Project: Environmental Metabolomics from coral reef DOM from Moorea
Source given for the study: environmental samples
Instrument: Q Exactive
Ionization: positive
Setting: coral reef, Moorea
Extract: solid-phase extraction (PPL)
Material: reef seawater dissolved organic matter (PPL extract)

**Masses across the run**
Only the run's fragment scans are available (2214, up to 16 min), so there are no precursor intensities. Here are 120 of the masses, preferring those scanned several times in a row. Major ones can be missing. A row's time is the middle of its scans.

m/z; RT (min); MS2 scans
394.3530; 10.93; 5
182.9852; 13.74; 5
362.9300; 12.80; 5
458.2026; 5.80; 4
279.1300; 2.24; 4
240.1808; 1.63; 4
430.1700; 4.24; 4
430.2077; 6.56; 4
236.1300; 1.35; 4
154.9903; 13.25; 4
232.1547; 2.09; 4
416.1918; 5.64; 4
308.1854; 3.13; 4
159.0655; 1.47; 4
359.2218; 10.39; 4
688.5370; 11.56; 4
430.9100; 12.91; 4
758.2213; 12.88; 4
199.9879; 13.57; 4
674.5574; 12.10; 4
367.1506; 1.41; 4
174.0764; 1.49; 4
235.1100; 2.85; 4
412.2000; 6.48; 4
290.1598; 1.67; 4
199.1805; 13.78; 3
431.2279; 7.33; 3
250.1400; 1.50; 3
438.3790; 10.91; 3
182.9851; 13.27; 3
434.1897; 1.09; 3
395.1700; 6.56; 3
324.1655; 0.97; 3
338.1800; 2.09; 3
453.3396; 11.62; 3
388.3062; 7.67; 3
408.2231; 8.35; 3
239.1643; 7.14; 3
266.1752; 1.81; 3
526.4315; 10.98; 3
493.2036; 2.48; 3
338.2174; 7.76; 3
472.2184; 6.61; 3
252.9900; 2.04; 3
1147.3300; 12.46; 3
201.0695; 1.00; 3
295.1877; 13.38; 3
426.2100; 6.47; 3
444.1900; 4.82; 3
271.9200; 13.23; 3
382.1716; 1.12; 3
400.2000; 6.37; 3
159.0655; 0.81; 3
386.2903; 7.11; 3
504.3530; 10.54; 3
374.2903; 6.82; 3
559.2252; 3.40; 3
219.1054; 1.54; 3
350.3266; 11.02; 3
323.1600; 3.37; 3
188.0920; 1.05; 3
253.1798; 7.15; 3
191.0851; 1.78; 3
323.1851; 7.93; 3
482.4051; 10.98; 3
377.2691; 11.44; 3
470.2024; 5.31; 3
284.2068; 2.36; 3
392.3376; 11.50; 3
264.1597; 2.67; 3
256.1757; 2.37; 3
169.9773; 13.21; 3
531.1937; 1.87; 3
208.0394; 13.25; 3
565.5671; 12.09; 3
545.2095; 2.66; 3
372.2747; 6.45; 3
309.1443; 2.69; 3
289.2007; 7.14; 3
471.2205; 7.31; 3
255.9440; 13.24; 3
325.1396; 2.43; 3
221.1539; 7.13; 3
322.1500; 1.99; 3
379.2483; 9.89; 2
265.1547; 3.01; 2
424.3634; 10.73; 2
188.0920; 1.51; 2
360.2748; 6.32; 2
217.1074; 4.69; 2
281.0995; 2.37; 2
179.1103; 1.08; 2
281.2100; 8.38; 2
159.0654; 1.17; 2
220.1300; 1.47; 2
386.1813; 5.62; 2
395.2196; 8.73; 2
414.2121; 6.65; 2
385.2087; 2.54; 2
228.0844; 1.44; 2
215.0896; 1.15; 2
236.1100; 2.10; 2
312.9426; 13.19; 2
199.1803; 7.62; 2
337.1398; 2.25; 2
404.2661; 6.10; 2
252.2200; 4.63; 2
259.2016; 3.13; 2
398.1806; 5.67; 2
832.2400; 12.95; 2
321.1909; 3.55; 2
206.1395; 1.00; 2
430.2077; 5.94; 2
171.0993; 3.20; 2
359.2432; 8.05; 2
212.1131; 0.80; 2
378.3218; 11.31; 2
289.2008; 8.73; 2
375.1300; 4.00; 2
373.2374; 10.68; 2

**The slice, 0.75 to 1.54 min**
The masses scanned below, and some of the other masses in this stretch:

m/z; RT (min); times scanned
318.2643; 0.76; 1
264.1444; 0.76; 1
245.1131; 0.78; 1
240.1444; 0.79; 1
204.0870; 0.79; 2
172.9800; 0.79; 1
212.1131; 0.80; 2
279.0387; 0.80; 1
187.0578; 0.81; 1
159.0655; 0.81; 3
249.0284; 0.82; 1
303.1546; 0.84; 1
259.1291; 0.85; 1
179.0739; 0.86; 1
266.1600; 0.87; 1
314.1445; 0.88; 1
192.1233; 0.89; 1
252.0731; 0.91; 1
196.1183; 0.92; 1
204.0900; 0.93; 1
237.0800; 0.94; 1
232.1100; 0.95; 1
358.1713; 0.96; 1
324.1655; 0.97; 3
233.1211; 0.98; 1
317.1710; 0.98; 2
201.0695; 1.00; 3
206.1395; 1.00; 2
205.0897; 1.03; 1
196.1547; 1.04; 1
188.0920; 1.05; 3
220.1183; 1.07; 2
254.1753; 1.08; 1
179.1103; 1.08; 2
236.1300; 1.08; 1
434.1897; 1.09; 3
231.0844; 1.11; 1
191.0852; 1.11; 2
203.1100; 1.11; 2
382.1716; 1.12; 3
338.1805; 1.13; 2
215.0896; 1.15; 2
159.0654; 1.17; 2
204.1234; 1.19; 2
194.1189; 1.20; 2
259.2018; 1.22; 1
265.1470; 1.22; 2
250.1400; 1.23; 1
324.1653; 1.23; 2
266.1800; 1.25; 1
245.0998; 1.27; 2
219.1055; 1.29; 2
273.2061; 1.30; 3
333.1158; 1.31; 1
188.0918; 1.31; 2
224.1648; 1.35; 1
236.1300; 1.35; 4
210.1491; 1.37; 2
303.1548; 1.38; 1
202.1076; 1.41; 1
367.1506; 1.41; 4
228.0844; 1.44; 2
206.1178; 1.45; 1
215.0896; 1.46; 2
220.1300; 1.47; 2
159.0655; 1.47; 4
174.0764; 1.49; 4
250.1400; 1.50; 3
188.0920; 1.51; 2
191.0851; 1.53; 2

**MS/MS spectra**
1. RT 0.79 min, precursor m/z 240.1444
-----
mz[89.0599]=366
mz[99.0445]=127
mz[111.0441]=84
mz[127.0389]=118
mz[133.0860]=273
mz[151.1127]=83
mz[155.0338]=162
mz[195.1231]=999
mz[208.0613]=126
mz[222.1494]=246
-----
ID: Assigned product ions: 195.1231 C8H19O5+, 89.0599 C4H9O2+. Composition C9H22NO6+; not identified further. Estimated probability 0.96.

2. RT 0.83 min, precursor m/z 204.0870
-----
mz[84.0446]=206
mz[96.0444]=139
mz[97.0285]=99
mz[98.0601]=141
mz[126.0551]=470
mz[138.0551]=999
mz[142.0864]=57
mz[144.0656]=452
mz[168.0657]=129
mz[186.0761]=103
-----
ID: Peaks explained: 144.0656 C6H10NO3+, 138.0551 C7H8NO2+, 126.0551 C6H8NO2+, 98.0601 C5H8NO+, 96.0444 C5H6NO+, 84.0446 C4H6NO+. Neutral formula C8H15NO6 ([M+H-H2O]+); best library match N-acetylglucosamine, SMILES CC(O)=NC1C(O)OC(CO)C(O)C1O. Ambiguous: N-Acetyl-D-Mannosamine (CC(=O)NC(C=O)C(O)C(O)C(O)CO) fits too.

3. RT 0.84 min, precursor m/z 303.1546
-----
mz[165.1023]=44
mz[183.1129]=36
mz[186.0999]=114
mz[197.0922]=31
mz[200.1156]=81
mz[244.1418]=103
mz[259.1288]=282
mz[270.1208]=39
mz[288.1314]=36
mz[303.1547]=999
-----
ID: Ion C13H23N2O6+, likely [M+H]+ of C13H22N2O6; structure open. Estimated probability 1.00.
Ranked candidates for C13H22N2O6 [M+H]+:
CN=C1CC(O)(CO)CC(NC(C(=O)O)C(C)O)=C1OC 39%
COC1=C(NCC(C)O)CC(O)(CO)CC1=NCC(=O)O 14%
Palythinol, COC1=C(NC(C)CO)CC(O)(CO)CC1=NCC(=O)O 10%
none of these 37%

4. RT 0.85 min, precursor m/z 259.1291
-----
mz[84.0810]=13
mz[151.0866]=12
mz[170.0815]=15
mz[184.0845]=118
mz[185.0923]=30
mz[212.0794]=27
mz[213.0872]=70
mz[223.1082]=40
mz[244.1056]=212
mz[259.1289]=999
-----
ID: Fragments: 223.1082 C11H15N2O3+, 213.0872 C9H13N2O4+, 185.0923 C8H13N2O3+, 170.0815 C8H12NO3+. Composition C11H19N2O5+; not identified further. Estimated probability 1.00.

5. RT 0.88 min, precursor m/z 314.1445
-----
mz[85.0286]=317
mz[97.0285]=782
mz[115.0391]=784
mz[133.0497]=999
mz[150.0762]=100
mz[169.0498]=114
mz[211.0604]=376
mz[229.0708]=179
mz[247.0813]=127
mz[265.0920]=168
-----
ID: Peaks explained: 211.0604 C10H11O5+, 133.0497 C5H9O4+, 115.0391 C5H7O3+, 97.0285 C5H5O2+. Ion C11H24NO9+, likely [M+NH4]+ of C11H20O9; structure open. Estimated probability 0.98.

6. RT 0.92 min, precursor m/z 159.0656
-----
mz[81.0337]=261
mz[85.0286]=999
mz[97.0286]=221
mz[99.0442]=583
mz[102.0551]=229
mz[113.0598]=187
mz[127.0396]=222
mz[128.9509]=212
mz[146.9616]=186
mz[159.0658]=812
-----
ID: Assigned product ions: 99.0442 C5H7O2+, 85.0286 C4H5O2+. Composition C7H11O4+; not identified further. Estimated probability 1.00.

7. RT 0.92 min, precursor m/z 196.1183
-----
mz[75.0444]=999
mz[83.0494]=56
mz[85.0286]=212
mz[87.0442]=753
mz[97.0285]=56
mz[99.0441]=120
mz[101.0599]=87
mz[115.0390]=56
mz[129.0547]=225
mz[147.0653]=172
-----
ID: Assigned ions: 147.0653 C6H11O4+, 129.0547 C6H9O3+, 99.0441 C5H7O2+, 87.0442 C4H7O2+, 85.0286 C4H5O2+, 75.0444 C3H7O2+. Ion C7H18NO5+, likely [M+NH4]+ of C7H14O5; structure open. Estimated probability 0.96. Class: Organooxygen compounds.
Ranked candidates for C7H14O5 [M+NH4]+:
2-(dimethoxymethyl)oxolane-3,4-diol, COC(OC)C1OCC(O)C1O 4%
5-(hydroxymethyl)-2,4-dimethoxyoxolan-3-ol, COC1OC(CO)C(OC)C1O 3%
2-(hydroxymethyl)-4,5-dimethoxyoxolan-3-ol, COC1OC(CO)C(O)C1OC 3%
none of these 90%

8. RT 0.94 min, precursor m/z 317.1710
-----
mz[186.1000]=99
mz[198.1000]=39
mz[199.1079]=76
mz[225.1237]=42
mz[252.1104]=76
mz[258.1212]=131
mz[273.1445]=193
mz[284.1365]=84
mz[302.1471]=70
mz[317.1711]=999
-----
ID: Assigned ions: 273.1445 C12H21N2O5+, 225.1237 C11H17N2O3+, 199.1079 C9H15N2O3+. Ion C14H25N2O6+, likely [M+H]+ of C14H24N2O6; structure open. Estimated probability 0.99. Class: Carboxylic acids and derivatives.

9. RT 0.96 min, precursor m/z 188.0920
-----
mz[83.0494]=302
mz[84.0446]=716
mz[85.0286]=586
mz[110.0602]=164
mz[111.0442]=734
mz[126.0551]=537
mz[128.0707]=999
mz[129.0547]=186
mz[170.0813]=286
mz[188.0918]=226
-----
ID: Assigned product ions: 128.0707 C6H10NO2+, 126.0551 C6H8NO2+, 111.0442 C6H7O2+, 85.0286 C4H5O2+, 84.0446 C4H6NO+, 83.0494 C5H7O+. Composition C8H14NO4+; not identified further. Estimated probability 1.00. Class: Organooxygen compounds. May be an in-source fragment.

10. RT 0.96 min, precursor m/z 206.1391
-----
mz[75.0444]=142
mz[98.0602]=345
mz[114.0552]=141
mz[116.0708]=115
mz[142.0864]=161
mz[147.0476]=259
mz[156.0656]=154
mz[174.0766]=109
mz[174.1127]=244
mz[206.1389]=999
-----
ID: Fragments: 174.1127 C8H16NO3+, 142.0864 C7H12NO2+, 98.0602 C5H8NO+, 75.0444 C3H7O2+. Composition C9H20NO4+; not identified further. Estimated probability 0.91.

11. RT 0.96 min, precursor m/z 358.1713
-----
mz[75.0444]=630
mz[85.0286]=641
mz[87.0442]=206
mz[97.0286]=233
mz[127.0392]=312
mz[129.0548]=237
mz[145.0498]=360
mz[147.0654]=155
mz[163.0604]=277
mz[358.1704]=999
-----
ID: Peaks explained: 163.0604 C6H11O5+, 145.0498 C6H9O4+, 129.0548 C6H9O3+, 127.0392 C6H7O3+, 85.0286 C4H5O2+, 75.0444 C3H7O2+. Ion C13H28NO10+, likely [M+NH4]+ of C13H24O10; structure open. Estimated probability 1.00. Class: Organooxygen compounds.

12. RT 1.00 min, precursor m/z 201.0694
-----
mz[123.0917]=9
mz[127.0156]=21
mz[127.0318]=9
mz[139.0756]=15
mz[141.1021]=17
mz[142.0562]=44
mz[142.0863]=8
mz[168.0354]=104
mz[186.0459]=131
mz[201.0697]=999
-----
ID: Assigned ions: 141.1021 C7H13N2O+, 139.0756 C8H11O2+. Composition C8H13N2O2S+; not identified further. Estimated probability 1.00.

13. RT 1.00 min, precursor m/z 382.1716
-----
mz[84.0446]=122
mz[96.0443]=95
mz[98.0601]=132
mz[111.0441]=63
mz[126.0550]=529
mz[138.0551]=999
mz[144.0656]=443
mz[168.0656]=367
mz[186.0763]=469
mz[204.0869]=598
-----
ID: Assigned product ions: 204.0869 C8H14NO5+, 138.0551 C7H8NO2+. Ion C15H28NO10+, likely [M+H]+ of C15H27NO10; structure open. Estimated probability 0.99.

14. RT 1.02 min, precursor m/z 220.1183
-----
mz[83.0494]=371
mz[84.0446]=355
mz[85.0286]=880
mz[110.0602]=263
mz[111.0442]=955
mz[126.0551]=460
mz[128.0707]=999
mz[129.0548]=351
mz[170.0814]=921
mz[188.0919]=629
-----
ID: Assigned ions: 188.0919 C8H14NO4+, 170.0814 C8H12NO3+, 128.0707 C6H10NO2+, 126.0551 C6H8NO2+, 111.0442 C6H7O2+, 85.0286 C4H5O2+. Ion C9H18NO5+, likely [M+H]+ of C9H17NO5; structure open. Estimated probability 0.99. Class: Organooxygen compounds.

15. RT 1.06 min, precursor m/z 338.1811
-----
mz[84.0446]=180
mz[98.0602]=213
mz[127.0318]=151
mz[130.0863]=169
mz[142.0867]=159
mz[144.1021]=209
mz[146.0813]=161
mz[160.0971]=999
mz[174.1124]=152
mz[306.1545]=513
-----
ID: Assigned product ions: 306.1545 C13H24NO7+, 160.0971 C7H14NO3+, 144.1021 C7H14NO2+, 98.0602 C5H8NO+. Ion C14H28NO8+, likely [M+H]+ of C14H27NO8; structure open. Estimated probability 0.98. Class: Organooxygen compounds.

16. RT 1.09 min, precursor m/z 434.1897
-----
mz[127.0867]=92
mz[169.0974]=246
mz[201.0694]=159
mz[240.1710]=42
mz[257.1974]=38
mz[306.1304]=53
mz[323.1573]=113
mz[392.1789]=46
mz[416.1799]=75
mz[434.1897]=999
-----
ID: Precursor loses H2O to 416.1799, C2H2O to 392.1789. Peaks explained: 323.1573 C12H27N4O2S2+, 169.0974 C8H13N2O2+, 127.0867 C6H11N2O+. Ion C17H32N5O4S2+, likely [M+H]+ of C17H31N5O4S2; structure open. Estimated probability 0.86.

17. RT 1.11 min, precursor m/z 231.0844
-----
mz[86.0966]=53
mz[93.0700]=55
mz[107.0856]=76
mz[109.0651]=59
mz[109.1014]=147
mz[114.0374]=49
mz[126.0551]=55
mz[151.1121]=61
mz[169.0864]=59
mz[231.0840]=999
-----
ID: Small ions: 126.0551 C6H8NO2+, 107.0856 C8H11+, 93.0700 C7H9+.

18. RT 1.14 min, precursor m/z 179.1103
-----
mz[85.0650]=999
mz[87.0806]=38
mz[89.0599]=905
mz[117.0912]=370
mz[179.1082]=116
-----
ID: Ranked ion formulas (unconfirmed): C8H19O2S+, score 0.84. If right, neutral C8H18O2S, [M+H]+. Under C8H19O2S+: assigned product ions: 117.0912 C6H13O2+, 85.0650 C5H9O+.

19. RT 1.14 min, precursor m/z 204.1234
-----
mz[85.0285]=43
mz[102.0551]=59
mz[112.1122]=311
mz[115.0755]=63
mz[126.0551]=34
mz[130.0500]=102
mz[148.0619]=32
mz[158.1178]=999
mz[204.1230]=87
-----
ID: Assigned ions: 158.1178 C8H16NO2+, 130.0500 C5H8NO3+, 112.1122 C7H14N+. Composition C9H18NO4+; not identified further. Estimated probability 1.00. Class: Carboxylic acids and derivatives.

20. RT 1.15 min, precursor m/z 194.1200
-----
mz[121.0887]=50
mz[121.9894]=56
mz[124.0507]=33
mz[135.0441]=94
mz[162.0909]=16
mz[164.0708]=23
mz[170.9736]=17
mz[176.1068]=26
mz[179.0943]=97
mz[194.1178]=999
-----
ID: Fragments: 176.1068 C11H14NO+, 164.0708 C9H10NO2+, 162.0909 C10H12NO+, 135.0441 C8H7O2+. Ion C11H16NO2+, likely [M+H]+ of C11H15NO2; structure open. Estimated probability 0.87.

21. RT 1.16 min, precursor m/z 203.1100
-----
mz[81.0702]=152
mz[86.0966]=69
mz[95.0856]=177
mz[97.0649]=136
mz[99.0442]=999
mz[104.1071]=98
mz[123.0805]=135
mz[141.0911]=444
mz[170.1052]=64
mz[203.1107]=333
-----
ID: Assigned ions: 141.0911 C8H13O2+, 99.0442 C5H7O2+, 95.0856 C7H11+. Tentative composition C10H19O2S+. Estimated probability 0.82.

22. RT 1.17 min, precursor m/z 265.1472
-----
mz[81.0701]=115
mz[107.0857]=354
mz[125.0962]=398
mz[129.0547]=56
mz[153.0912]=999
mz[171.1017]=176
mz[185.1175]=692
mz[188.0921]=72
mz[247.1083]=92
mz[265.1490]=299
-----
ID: Ranked ion formulas (unconfirmed): C12H25O4S+, score 0.53. If right, neutral C12H24O4S, [M+H]+. Under C12H25O4S+: fragments: 185.1175 C10H17O3+, 153.0912 C9H13O2+.

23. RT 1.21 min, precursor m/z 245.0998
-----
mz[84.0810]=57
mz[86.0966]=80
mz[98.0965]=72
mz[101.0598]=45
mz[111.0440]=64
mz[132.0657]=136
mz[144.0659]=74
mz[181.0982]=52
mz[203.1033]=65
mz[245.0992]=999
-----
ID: Small ions: 101.0598 C5H9O2+, 98.0965 C6H12N+, 86.0966 C5H12N+, 84.0810 C5H10N+. Commonly read as 86.0966 (leucine or isoleucine immonium), 84.0810 (lysine or pipecolate immonium), though other structures fit.

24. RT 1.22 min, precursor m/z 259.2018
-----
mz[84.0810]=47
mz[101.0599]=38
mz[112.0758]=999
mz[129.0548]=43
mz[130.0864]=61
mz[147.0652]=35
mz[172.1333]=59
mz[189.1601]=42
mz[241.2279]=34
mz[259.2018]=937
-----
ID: Fragments: 172.1333 C9H18NO2+, 130.0864 C6H12NO2+, 112.0758 C6H10NO+. Tentative composition C13H27N2O3+. Estimated probability 0.84.

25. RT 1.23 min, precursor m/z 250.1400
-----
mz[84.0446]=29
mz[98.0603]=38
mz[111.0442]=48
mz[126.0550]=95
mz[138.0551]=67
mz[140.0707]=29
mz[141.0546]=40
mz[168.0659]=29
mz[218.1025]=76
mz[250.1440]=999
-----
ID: Small ions: 141.0546 C7H9O3+, 140.0707 C7H10NO2+, 126.0550 C6H8NO2+, 111.0442 C6H7O2+, 98.0603 C5H8NO+.

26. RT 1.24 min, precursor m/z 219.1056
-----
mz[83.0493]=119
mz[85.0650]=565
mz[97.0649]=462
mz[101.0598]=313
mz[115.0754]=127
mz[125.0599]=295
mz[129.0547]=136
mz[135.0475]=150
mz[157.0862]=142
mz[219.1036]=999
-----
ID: Ion C10H19O3S+, likely [M+H]+ of C10H18O3S; structure open. A better scan would help confirm this. Estimated probability 0.72.

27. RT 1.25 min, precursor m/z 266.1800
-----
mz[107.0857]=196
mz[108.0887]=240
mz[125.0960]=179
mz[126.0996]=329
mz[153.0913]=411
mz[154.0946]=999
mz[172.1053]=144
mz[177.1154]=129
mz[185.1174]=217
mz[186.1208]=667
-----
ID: Not annotated.

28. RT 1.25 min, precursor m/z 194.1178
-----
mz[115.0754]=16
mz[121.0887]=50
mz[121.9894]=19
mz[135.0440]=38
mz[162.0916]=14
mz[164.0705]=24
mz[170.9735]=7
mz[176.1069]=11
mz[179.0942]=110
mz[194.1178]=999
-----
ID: Fragment formulas: 176.1069 C11H14NO+, 164.0705 C9H10NO2+, 162.0916 C10H12NO+, 135.0440 C8H7O2+, 115.0754 C6H11O2+. Ion C11H16NO2+, likely [M+H]+ of C11H15NO2; structure open. Estimated probability 0.74.
Ranked candidates for C11H15NO2 [M+H]+:
3-[4-(dimethylamino)phenyl]propanoic acid, CN(C)c1ccc(CCC(=O)O)cc1 32%
none of these 68%

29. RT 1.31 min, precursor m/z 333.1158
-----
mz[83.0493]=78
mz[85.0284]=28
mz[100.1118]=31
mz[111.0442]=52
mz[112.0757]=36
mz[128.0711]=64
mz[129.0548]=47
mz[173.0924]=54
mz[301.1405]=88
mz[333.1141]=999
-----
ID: Small ions: 173.0924 C7H13N2O3+, 129.0548 C6H9O3+, 128.0711 C6H10NO2+, 111.0442 C6H7O2+, 83.0493 C5H7O+.

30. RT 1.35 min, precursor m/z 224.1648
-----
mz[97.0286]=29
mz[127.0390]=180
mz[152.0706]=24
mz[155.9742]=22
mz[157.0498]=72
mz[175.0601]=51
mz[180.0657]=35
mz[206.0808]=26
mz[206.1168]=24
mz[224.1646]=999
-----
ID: Tentative composition C13H22NO2+. A better scan would help confirm this.

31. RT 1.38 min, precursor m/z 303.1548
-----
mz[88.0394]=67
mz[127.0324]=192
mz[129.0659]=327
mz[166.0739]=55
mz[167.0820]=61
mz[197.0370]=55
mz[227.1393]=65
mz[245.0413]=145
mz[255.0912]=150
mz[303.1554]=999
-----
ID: Small ions: 167.0820 C8H11N2O2+, 129.0659 C5H9N2O2+, 88.0394 C3H6NO2+.

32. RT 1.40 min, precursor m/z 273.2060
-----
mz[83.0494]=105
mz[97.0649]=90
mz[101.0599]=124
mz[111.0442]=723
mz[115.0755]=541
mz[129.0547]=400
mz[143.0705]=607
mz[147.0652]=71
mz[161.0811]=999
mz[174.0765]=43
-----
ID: Assigned product ions: 161.0811 C7H13O4+, 143.0705 C7H11O3+, 129.0547 C6H9O3+, 115.0755 C6H11O2+, 111.0442 C6H7O2+, 101.0599 C5H9O2+. Ion C15H29O4+, likely [M+H]+ of C15H28O4; structure open. Estimated probability 0.99. Class: Fatty Acyls.

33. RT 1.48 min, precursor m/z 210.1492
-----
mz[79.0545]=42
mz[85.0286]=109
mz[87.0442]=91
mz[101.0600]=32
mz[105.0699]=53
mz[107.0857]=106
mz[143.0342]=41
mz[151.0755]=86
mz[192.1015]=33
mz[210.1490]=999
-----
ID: Assigned ions: 107.0857 C8H11+, 87.0442 C4H7O2+, 85.0286 C4H5O2+. Composition C12H20NO2+; not identified further. Estimated probability 0.98.

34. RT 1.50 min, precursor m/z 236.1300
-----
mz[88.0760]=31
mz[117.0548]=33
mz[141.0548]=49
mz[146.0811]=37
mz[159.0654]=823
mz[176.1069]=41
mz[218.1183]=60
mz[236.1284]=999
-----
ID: Fragment formulas: 218.1183 C13H16NO2+, 176.1069 C11H14NO+, 141.0548 C7H9O3+. Tentative composition C13H18NO3+.

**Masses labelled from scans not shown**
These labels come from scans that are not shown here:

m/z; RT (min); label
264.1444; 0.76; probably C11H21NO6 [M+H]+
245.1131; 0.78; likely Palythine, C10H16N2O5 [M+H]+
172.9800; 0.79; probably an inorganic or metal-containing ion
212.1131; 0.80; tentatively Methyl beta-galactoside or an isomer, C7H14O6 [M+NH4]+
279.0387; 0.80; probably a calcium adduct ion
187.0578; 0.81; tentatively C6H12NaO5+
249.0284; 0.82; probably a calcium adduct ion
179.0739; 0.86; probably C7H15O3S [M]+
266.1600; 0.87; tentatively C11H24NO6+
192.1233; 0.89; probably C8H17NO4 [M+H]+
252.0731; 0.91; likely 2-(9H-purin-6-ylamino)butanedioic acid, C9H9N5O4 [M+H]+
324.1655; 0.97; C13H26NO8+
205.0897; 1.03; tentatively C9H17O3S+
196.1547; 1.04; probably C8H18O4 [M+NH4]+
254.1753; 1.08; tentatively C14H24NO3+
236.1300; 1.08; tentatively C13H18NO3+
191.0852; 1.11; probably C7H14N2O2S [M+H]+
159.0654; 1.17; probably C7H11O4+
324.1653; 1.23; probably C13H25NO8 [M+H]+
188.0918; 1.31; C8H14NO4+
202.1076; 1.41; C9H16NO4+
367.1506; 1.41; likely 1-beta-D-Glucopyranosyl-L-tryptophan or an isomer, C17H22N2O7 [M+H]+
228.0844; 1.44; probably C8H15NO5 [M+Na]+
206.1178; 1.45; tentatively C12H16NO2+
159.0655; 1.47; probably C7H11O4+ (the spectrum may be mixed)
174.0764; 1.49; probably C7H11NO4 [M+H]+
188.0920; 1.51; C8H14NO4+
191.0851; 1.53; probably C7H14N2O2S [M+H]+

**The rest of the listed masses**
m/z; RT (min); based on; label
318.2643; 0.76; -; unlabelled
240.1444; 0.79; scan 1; C9H22NO6+
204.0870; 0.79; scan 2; putatively N-acetylglucosamine or an isomer, C8H15NO6 [M+H-H2O]+
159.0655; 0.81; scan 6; C7H11O4+
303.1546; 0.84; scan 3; probably C13H22N2O6 [M+H]+
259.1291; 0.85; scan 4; C11H19N2O5+
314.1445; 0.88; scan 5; probably C11H20O9 [M+NH4]+
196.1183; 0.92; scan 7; probably C7H14O5 [M+NH4]+
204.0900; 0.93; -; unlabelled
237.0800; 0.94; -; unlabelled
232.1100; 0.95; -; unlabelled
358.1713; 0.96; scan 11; probably C13H24O10 [M+NH4]+
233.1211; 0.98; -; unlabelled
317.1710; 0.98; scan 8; probably C14H24N2O6 [M+H]+
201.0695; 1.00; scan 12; C8H13N2O2S+
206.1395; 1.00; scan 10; C9H20NO4+
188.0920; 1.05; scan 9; C8H14NO4+
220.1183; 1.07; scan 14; probably C9H17NO5 [M+H]+
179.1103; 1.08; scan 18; unlabelled
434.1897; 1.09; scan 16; probably C17H31N5O4S2 [M+H]+
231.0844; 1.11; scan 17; unlabelled
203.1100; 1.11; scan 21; tentatively C10H19O2S+
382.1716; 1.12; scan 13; probably C15H27NO10 [M+H]+
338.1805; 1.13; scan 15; probably C14H27NO8 [M+H]+
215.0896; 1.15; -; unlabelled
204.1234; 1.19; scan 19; C9H18NO4+
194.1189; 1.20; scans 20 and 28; probably C11H15NO2 [M+H]+
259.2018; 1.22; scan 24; tentatively C13H27N2O3+
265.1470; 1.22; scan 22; unlabelled
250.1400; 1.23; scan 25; unlabelled
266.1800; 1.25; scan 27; unlabelled
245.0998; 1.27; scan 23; unlabelled
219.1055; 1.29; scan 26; probably C10H18O3S [M+H]+
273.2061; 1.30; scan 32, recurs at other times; probably C15H28O4 [M+H]+ (perhaps background, or a peak's tail)
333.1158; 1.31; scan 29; unlabelled
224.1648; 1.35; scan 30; tentatively C13H22NO2+
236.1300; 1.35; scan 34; tentatively C13H18NO3+
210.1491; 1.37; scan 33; C12H20NO2+
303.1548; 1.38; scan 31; unlabelled
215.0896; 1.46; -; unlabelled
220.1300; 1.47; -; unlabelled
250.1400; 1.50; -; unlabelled